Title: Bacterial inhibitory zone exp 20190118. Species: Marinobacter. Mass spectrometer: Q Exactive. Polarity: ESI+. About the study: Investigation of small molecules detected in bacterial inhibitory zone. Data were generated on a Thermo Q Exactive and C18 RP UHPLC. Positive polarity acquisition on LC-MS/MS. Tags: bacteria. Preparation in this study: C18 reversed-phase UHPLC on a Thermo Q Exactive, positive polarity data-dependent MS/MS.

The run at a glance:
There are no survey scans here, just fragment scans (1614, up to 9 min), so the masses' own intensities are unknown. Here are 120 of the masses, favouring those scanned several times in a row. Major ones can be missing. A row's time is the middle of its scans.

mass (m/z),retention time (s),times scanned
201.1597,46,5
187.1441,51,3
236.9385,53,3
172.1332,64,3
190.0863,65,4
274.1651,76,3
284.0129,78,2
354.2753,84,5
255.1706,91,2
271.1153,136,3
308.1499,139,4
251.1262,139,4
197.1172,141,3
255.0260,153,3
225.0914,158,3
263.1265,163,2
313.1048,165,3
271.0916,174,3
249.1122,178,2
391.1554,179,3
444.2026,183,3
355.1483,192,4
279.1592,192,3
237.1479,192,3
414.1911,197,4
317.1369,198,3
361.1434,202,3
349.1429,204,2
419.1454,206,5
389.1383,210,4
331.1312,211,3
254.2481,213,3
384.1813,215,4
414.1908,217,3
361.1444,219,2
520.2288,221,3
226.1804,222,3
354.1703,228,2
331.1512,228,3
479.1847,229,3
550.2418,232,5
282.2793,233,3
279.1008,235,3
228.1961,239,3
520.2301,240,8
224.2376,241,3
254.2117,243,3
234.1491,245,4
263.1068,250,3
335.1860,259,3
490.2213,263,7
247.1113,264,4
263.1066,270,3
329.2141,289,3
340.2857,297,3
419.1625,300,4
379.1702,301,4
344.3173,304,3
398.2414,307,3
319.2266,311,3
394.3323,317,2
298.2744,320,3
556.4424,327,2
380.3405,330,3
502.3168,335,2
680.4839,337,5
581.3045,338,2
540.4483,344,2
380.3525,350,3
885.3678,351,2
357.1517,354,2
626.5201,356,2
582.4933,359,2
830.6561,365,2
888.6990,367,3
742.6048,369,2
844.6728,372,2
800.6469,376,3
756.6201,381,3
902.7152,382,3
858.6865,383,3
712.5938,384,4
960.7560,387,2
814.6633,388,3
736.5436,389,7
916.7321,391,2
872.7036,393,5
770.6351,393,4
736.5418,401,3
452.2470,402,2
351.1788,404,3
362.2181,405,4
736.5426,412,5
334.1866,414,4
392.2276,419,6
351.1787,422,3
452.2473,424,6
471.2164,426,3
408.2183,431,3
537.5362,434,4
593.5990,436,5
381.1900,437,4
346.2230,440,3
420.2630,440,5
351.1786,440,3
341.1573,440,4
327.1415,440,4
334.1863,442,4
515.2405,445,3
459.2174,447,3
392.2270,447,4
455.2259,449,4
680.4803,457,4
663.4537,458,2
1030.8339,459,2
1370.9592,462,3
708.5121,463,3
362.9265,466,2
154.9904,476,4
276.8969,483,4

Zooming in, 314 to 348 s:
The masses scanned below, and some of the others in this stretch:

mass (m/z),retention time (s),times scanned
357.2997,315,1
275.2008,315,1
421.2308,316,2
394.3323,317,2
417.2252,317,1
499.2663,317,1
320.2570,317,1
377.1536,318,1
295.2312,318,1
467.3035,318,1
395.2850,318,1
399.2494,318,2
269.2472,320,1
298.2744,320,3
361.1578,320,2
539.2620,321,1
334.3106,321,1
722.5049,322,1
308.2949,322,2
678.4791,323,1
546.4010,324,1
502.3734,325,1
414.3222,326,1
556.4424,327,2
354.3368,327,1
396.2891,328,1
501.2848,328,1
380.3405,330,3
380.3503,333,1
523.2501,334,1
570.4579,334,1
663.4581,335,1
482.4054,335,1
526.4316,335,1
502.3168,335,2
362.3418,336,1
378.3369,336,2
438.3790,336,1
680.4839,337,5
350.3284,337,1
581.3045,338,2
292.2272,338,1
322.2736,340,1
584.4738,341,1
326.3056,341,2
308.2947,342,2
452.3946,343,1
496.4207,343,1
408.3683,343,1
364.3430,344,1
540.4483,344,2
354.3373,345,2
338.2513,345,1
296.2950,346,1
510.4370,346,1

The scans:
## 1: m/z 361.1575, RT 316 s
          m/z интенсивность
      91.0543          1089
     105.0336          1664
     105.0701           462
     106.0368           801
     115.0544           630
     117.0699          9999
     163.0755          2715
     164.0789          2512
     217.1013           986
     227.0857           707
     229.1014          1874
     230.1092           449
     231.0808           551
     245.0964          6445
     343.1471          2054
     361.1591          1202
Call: Ion formula probably C27H21O+. This scan alone may not settle the call. (p = 0.65).
Peaks:
  361.1591: C27H21O+ (precursor)
  343.1471: C27H19+ (loss of H2O)
  245.0964: C18H13O+
  231.0808: C17H11O+
  229.1014: C18H13+
  227.0857: C18H11+
  217.1013: C17H13+
  117.0699: C9H9+
  115.0544: C9H7+
  105.0701: C8H9+
  105.0336: C7H5O+
  91.0543: C7H7+

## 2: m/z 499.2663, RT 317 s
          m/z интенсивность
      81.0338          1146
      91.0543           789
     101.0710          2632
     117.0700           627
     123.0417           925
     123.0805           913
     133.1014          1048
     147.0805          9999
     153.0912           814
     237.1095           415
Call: Ion formula probably C29H39O7+. This scan alone may not settle the call. (p = 0.81).
Peaks:
  153.0912: C9H13O2+
  147.0805: C10H11O+
  133.1014: C10H13+
  123.0805: C8H11O+
  117.0700: C9H9+
  91.0543: C7H7+
  81.0338: C5H5O+

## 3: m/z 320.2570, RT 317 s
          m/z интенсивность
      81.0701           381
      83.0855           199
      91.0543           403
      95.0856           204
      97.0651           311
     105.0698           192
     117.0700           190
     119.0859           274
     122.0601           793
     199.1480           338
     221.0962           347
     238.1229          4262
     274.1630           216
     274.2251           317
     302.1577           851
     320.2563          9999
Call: The ion is C18H35NNaO2+. Another ion of the same compound would help confirm this.

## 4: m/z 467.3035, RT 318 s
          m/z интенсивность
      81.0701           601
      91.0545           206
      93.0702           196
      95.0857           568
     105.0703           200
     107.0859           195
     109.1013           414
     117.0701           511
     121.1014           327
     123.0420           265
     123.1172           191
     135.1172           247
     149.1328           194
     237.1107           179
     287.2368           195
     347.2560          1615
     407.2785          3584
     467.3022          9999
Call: Fragments with one fitting formula: 149.1328 C11H17+, 135.1172 C10H15+, 123.1172 C9H15+, 121.1014 C9H13+, 117.0701 C9H9+, 109.1013 C8H13+, 107.0859 C8H11+, 105.0703 C8H9+, 95.0857 C7H11+, 93.0702 C7H9+, 91.0545 C7H7+, 81.0701 C6H9+. Formula candidates: C26H43O7+ 0.09. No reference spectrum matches.

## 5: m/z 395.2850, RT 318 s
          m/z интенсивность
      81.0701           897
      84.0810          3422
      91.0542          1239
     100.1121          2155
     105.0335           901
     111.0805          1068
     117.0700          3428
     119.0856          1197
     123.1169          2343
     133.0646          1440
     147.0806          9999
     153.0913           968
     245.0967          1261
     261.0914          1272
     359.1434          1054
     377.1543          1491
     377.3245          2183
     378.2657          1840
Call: Fragments with one fitting formula: 123.1169 C9H15+, 119.0856 C9H11+, 117.0700 C9H9+, 100.1121 C6H14N+, 91.0542 C7H7+, 84.0810 C5H10N+, 81.0701 C6H9+. No confident formula. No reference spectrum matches.

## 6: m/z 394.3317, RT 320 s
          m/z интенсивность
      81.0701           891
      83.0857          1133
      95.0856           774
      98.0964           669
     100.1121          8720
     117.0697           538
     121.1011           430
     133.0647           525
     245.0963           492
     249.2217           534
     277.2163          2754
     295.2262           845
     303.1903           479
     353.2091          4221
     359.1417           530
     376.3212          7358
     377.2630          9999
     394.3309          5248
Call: Ion C24H44NO3+, likely [M+H]+ of C24H43NO3; structure open. (p = 0.93).
Peaks:
  394.3309: C24H44NO3+ (precursor)
  376.3212: C24H42NO2+ (loss of H2O)
  295.2262: C18H31O3+ (loss of C6H13N)
  277.2163: C18H29O2+
  249.2217: C17H29O+
  133.0647: C9H9O+
  121.1011: C9H13+
  117.0697: C9H9+
  100.1121: C6H14N+
  98.0964: C6H12N+
  95.0856: C7H11+
  83.0857: C6H11+
  81.0701: C6H9+

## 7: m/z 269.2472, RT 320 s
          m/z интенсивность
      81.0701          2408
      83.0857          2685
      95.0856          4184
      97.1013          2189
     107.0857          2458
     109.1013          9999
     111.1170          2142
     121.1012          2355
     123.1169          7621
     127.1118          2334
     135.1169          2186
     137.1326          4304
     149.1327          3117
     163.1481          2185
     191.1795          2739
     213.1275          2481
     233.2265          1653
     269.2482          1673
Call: Ion C17H33O2+, likely [M+H]+ of C17H32O2; structure open. (p = 0.83).
Peaks:
  269.2482: C17H33O2+ (precursor)
  233.2265: C17H29+ (loss of 2 H2O)
  191.1795: C14H23+
  137.1326: C10H17+
  135.1169: C10H15+
  127.1118: C8H15O+
  123.1169: C9H15+
  121.1012: C9H13+
  111.1170: C8H15+
  109.1013: C8H13+
  107.0857: C8H11+
  97.1013: C7H13+
  95.0856: C7H11+
  83.0857: C6H11+
  81.0701: C6H9+

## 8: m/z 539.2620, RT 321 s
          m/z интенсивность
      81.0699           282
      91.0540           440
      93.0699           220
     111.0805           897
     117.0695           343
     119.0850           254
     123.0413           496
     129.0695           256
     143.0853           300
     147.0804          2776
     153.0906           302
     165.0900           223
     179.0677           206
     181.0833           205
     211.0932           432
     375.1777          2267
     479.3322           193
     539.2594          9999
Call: Ion C29H40NaO8+, likely [M+Na]+ of C29H40O8; structure open. (p = 0.80).
Peaks:
  539.2594: C29H40NaO8+ (precursor)
  211.0932: C9H16NaO4+
  181.0833: C8H14NaO3+
  179.0677: C8H12NaO3+
  165.0900: C10H13O2+
  153.0906: C9H13O2+
  147.0804: C10H11O+
  143.0853: C11H11+
  129.0695: C10H9+
  123.0413: C5H8NaO2+
  119.0850: C9H11+
  117.0695: C9H9+
  111.0805: C7H11O+
  93.0699: C7H9+
  91.0540: C7H7+
  81.0699: C6H9+

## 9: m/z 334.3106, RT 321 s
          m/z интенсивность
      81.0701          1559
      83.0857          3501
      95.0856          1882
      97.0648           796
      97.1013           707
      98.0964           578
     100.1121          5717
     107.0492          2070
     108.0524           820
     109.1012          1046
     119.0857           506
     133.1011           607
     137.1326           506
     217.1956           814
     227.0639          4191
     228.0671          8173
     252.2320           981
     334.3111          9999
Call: The ion is C22H40NO+. (p = 0.91).
Peaks:
  334.3111: C22H40NO+ (precursor)
  252.2320: C16H30NO+ (loss of C6H10)
  217.1956: C16H25+
  137.1326: C10H17+
  133.1011: C10H13+
  119.0857: C9H11+
  109.1012: C8H13+
  107.0492: C7H7O+
  100.1121: C6H14N+
  98.0964: C6H12N+
  97.1013: C7H13+
  97.0648: C6H9O+
  95.0856: C7H11+
  83.0857: C6H11+
  81.0701: C6H9+

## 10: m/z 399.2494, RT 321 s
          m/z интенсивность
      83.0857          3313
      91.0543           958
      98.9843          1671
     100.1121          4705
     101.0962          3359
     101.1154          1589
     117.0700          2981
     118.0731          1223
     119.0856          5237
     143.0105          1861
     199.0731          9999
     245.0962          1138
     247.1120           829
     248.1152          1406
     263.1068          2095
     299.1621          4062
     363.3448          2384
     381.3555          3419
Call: Fragments with one fitting formula: 119.0856 C9H11+, 117.0700 C9H9+, 100.1121 C6H14N+, 91.0543 C7H7+, 83.0857 C6H11+. No confident formula. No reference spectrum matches.

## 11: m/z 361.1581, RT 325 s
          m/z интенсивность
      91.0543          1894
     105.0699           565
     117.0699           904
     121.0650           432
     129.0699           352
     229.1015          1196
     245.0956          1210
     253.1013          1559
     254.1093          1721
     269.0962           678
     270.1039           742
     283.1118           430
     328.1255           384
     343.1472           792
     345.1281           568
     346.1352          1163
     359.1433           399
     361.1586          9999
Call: Precursor loses H2O to 343.1472, C6H6 to 283.1118. Fragments with one fitting formula: 129.0699 C10H9+, 117.0699 C9H9+, 105.0699 C8H9+, 91.0543 C7H7+. Formula candidates: C19H25N2O3S+ 0.46. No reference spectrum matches.

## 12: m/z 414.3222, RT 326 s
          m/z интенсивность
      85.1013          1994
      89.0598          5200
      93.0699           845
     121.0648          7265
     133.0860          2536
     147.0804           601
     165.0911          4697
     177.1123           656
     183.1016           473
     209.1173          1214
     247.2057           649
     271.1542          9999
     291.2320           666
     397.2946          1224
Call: Ion C23H44NO5+, likely [M+NH4]+ of C23H40O5; structure open. (p = 1.00).
Peaks:
  397.2946: C23H41O5+ (loss of NH3)
  271.1542: C14H23O5+
  209.1173: C12H17O3+
  183.1016: C10H15O3+
  165.0911: C10H13O2+
  147.0804: C10H11O+
  121.0648: C8H9O+
  93.0699: C7H9+
  85.1013: C6H13+

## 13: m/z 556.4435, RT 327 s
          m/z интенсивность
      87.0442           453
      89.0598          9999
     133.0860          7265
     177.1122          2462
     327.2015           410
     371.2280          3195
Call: [M+NH4]+ of C28H58O9; probably Octaethylene glycol monododecyl ether, CCCCCCCCCCCCOCCOCCOCCOCCOCCOCCOCCOCCO or a near isomer. (p = 0.74). Class: Organooxygen compounds.
Peaks:
  371.2280: C16H35O9+
  327.2015: C14H31O8+
  177.1122: C8H17O4+
  133.0860: C6H13O3+
  89.0598: C4H9O2+
  87.0442: C4H7O2+

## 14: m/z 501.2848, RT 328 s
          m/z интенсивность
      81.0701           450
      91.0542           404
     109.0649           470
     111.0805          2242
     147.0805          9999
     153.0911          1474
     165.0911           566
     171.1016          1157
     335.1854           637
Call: Ion C29H41O7+, likely [M+H]+ of C29H40O7; structure open. (p = 0.82).
Possible structures for C29H40O7 [M+H]+ (probability):
  CCCc1ccc(C2OC(C(O)CO)C3OC(c4ccc(CCCO)cc4)OC(CCC)C3O2)cc1 (in silico) (0.09)
  CCCc1ccc(C2OC(C(O)CO)C3OC(c4ccc(CCOC)cc4)OC(CCC)C3O2)cc1 (0.03)
  something else (0.88)
Peaks:
  335.1854: C19H27O5+
  171.1016: C9H15O3+
  165.0911: C10H13O2+
  153.0911: C9H13O2+
  147.0805: C10H11O+
  111.0805: C7H11O+
  109.0649: C7H9O+
  91.0542: C7H7+
  81.0701: C6H9+

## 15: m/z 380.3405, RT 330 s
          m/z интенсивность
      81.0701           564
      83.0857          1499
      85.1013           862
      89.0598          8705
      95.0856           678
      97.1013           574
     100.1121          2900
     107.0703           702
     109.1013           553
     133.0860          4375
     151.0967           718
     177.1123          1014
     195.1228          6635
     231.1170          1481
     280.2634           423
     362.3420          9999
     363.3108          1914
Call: Fragments with one fitting formula: 109.1013 C8H13+, 107.0703 C4H11O3+, 100.1121 C6H14N+, 97.1013 C7H13+, 95.0856 C7H11+, 89.0598 C4H9O2+, 85.1013 C6H13+, 83.0857 C6H11+, 81.0701 C6H9+. No confident formula. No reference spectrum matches.

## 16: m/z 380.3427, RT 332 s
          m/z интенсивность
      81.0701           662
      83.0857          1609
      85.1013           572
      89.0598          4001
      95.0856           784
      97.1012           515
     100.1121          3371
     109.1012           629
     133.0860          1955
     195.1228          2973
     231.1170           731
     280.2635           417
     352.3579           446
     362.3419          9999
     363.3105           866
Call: Fragments with one fitting formula: 109.1012 C8H13+, 100.1121 C6H14N+, 97.1012 C7H13+, 95.0856 C7H11+, 89.0598 C4H9O2+, 85.1013 C6H13+, 83.0857 C6H11+, 81.0701 C6H9+. No confident formula. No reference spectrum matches.

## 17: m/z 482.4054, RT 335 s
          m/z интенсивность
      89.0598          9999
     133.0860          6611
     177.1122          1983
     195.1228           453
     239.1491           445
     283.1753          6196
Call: Ion C25H56NO7+, likely [M+NH4]+ of C25H52O7; structure open. (p = 0.89). Class: Organooxygen compounds.
Possible structures for C25H52O7 [M+NH4]+ (probability):
  CCCCCCCCCCCCCOCCOCCOCCOCCOCCOCCO (0.27)
  CCCCCCCCCCCC(C)OCCOCCOCCOCCOCCOCCO (in silico) (0.08)
  something else (0.65)
Peaks:
  283.1753: C12H27O7+
  239.1491: C10H23O6+
  195.1228: C8H19O5+

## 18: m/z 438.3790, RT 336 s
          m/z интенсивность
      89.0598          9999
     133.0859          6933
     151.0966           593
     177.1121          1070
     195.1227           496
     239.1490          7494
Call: Ion C23H52NO6+, likely [M+NH4]+ of C23H48O6; structure open. (p = 0.89). Class: Organooxygen compounds.
Possible structures for C23H48O6 [M+NH4]+ (probability):
  2-[2-[2-[2-(2-tridecoxyethoxy)ethoxy]ethoxy]ethoxy]ethanol, CCCCCCCCCCCCCOCCOCCOCCOCCOCCO (0.20)
  CCCCCCCCCCCC(C)OCCOCCOCCOCCOCCO (in silico) (0.11)
  something else (0.69)
Peaks:
  239.1490: C10H23O6+
  195.1227: C8H19O5+
  151.0966: C6H15O4+

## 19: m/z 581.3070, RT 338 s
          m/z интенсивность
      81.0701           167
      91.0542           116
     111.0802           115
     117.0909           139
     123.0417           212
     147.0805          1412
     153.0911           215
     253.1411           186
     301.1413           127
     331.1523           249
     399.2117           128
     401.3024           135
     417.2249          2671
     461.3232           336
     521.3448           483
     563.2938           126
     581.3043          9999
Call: Ion formula probably C29H45N2O10+. (p = 0.51).
Peaks:
  581.3043: C29H45N2O10+ (precursor)
  563.2938: C29H43N2O9+ (loss of H2O)
  399.2117: C19H31N2O7+
  301.1413: C13H21N2O6+
  253.1411: C9H21N2O6+
  153.0911: C9H13O2+
  147.0805: C10H11O+
  117.0909: C6H13O2+
  111.0802: C7H11O+
  91.0542: C7H7+
  81.0701: C6H9+

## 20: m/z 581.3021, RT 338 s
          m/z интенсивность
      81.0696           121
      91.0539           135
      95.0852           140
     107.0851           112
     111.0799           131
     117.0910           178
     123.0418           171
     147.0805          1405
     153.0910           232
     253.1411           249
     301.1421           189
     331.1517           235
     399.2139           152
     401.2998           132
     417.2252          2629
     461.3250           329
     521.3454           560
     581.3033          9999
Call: Ion formula probably C29H45N2O10+. (p = 0.51).
Peaks:
  581.3033: C29H45N2O10+ (precursor)
  401.2998: C21H41N2O5+
  399.2139: C19H31N2O7+
  331.1517: C14H23N2O7+
  301.1421: C18H21O4+
  253.1411: C9H21N2O6+
  153.0910: C9H13O2+
  147.0805: C10H11O+
  117.0910: C6H13O2+
  111.0799: C7H11O+
  107.0851: C8H11+
  95.0852: C7H11+
  91.0539: C7H7+
  81.0696: C6H9+

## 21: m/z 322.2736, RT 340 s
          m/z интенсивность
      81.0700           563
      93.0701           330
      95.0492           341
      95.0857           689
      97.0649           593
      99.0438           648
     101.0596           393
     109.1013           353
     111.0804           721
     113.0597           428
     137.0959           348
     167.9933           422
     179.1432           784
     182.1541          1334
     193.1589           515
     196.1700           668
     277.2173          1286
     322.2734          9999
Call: Precursor loses C2H7N to 277.2173. Formula candidates: C20H36NO2+ 0.75. Assuming C20H36NO2+: fragments: 277.2173 C18H29O2+, 196.1700 C12H22NO+, 193.1589 C13H21O+, 182.1541 C11H20NO+, 179.1432 C12H19O+, 137.0959 C9H13O+, 113.0597 C6H9O2+, 111.0804 C7H11O+, 109.1013 C8H13+, 101.0596 C5H9O2+, 99.0438 C5H7O2+, 97.0649 C6H9O+, 95.0857 C7H11+, 95.0492 C6H7O+, 93.0701 C7H9+, 81.0700 C6H9+. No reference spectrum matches.

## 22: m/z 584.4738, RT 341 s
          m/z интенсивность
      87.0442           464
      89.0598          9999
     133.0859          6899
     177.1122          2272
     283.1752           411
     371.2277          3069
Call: Tentatively CCCCCCCCCCCCCCOCCOCCOCCOCCOCCOCCOCCOCCO or a related isomer (C30H62O9, [M+NH4]+). (p = 0.64).
Peaks:
  371.2277: C16H35O9+
  283.1752: C12H27O7+
  177.1122: C8H17O4+
  133.0859: C6H13O3+
  89.0598: C4H9O2+
  87.0442: C4H7O2+

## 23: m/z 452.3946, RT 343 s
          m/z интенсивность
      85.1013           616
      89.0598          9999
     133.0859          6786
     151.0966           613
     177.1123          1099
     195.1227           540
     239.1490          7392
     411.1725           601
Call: [M+NH4]+ of C24H50O6; probably CCCCCCCCCCCCCCOCCOCCOCCOCCOCCO or a near isomer. (p = 0.75). Class: Organooxygen compounds.
Peaks:
  239.1490: C10H23O6+
  195.1227: C8H19O5+
  151.0966: C6H15O4+
  85.1013: C6H13+

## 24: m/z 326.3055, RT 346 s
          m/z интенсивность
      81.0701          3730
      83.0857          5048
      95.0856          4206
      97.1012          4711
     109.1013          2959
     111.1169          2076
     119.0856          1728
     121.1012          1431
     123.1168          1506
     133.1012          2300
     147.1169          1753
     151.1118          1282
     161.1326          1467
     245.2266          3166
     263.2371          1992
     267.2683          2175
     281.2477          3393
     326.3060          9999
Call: Ion C20H40NO2+, likely [M+H]+ of C20H39NO2; structure open. (p = 0.87).
Peaks:
  326.3060: C20H40NO2+ (precursor)
  281.2477: C18H33O2+ (loss of C2H7N)
  267.2683: C18H35O+ (loss of C2H5NO)
  263.2371: C18H31O+
  245.2266: C18H29+
  161.1326: C12H17+
  151.1118: C10H15O+
  147.1169: C11H15+
  133.1012: C10H13+
  123.1168: C9H15+
  121.1012: C9H13+
  119.0856: C9H11+
  111.1169: C8H15+
  109.1013: C8H13+
  97.1012: C7H13+
  95.0856: C7H11+
  83.0857: C6H11+
  81.0701: C6H9+

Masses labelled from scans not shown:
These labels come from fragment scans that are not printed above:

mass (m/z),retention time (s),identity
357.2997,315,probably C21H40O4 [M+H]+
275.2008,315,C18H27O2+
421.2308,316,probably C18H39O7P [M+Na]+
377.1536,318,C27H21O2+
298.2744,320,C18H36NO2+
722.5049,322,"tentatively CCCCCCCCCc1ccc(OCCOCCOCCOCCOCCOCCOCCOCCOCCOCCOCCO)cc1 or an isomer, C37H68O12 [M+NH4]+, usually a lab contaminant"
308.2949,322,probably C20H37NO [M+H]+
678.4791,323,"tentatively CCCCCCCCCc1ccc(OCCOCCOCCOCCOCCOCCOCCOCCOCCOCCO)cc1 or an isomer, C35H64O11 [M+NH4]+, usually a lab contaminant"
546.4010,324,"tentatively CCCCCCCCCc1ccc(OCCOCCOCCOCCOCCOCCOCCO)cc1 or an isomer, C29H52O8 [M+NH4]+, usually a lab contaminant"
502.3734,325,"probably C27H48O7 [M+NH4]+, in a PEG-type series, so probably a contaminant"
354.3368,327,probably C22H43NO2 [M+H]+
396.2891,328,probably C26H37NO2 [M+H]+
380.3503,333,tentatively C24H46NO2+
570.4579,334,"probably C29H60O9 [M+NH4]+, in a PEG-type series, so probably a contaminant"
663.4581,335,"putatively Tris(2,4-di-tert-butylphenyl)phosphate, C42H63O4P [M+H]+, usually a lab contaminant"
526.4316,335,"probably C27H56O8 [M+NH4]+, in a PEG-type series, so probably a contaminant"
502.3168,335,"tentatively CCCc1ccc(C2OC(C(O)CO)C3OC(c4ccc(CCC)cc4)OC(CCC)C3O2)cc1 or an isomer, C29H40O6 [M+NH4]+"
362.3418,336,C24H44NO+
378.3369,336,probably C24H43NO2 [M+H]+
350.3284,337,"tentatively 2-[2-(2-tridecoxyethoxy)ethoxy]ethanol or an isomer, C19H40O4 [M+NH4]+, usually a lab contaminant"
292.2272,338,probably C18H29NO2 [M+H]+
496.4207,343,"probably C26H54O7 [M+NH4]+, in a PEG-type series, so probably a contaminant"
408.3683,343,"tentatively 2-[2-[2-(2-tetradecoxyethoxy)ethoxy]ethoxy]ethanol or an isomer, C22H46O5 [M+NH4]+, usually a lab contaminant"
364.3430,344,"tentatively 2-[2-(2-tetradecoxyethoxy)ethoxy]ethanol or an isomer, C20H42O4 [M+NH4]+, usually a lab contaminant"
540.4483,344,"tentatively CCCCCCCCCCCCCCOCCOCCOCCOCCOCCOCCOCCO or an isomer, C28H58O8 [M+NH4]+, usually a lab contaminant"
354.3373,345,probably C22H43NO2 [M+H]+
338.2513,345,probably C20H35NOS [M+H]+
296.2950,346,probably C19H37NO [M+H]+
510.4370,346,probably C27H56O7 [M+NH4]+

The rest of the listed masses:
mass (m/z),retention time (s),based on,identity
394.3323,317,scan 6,probably C24H43NO3 [M+H]+
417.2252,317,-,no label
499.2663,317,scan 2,tentatively C29H39O7+
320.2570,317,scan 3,probably C18H35NNaO2+
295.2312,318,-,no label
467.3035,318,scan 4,no label
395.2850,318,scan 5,no label
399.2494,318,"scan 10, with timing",probably [M+H]+ of the molecule that gives 421.2308 (C18H39O7P)
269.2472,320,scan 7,probably C17H32O2 [M+H]+
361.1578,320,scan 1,tentatively C27H21O+
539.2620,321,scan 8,probably C29H40O8 [M+Na]+
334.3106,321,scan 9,C22H40NO+
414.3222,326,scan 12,"probably C23H40O5 [M+NH4]+, in a PEG-type series, so probably a contaminant"
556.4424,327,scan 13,"likely Octaethylene glycol monododecyl ether or an isomer, C28H58O9 [M+NH4]+, usually a lab contaminant"
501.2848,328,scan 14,probably C29H40O7 [M+H]+
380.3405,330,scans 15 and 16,no label
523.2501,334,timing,probably [M+K]+ of the molecule that gives 502.3168 (C29H40O6)
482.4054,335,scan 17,"probably C25H52O7 [M+NH4]+, in a PEG-type series, so probably a contaminant"
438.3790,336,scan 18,"probably C23H48O6 [M+NH4]+, in a PEG-type series, so probably a contaminant"
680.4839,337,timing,"probably [M+NH4]+ of the molecule that gives 663.4581 (putatively Tris(2,4-di-tert-butylphenyl)phosphate), usually a lab contaminant"
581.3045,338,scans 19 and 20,tentatively C29H45N2O10+
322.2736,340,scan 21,no label
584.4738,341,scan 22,"tentatively CCCCCCCCCCCCCCOCCOCCOCCOCCOCCOCCOCCOCCO or an isomer, C30H62O9 [M+NH4]+, usually a lab contaminant"
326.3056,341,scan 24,probably C20H39NO2 [M+H]+
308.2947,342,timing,probably [M+H-H2O]+ of the molecule that gives 326.3056 (C20H39NO2)
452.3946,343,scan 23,"likely CCCCCCCCCCCCCCOCCOCCOCCOCCOCCO or an isomer, C24H50O6 [M+NH4]+, usually a lab contaminant"

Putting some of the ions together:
- At 316 s, 2 masses probably come from one molecule, C18H39O7P: 421.2308 [M+Na]+ and 399.2494 [M+H]+.
- At 335 s, 2 masses probably come from one molecule, putatively Tris(2,4-di-tert-butylphenyl)phosphate (C42H63O4P), usually a lab contaminant: 663.4581 [M+H]+ and 680.4839 [M+NH4]+.
- At 335 s, 2 masses probably come from one molecule, tentatively CCCc1ccc(C2OC(C(O)CO)C3OC(c4ccc(CCC)cc4)OC(CCC)C3O2)cc1 or an isomer (C29H40O6): 502.3168 [M+NH4]+ and 523.2501 [M+K]+.
- At 341 s, 2 masses probably come from one molecule, C20H39NO2: 326.3056 [M+H]+ and 308.2947 [M+H-H2O]+.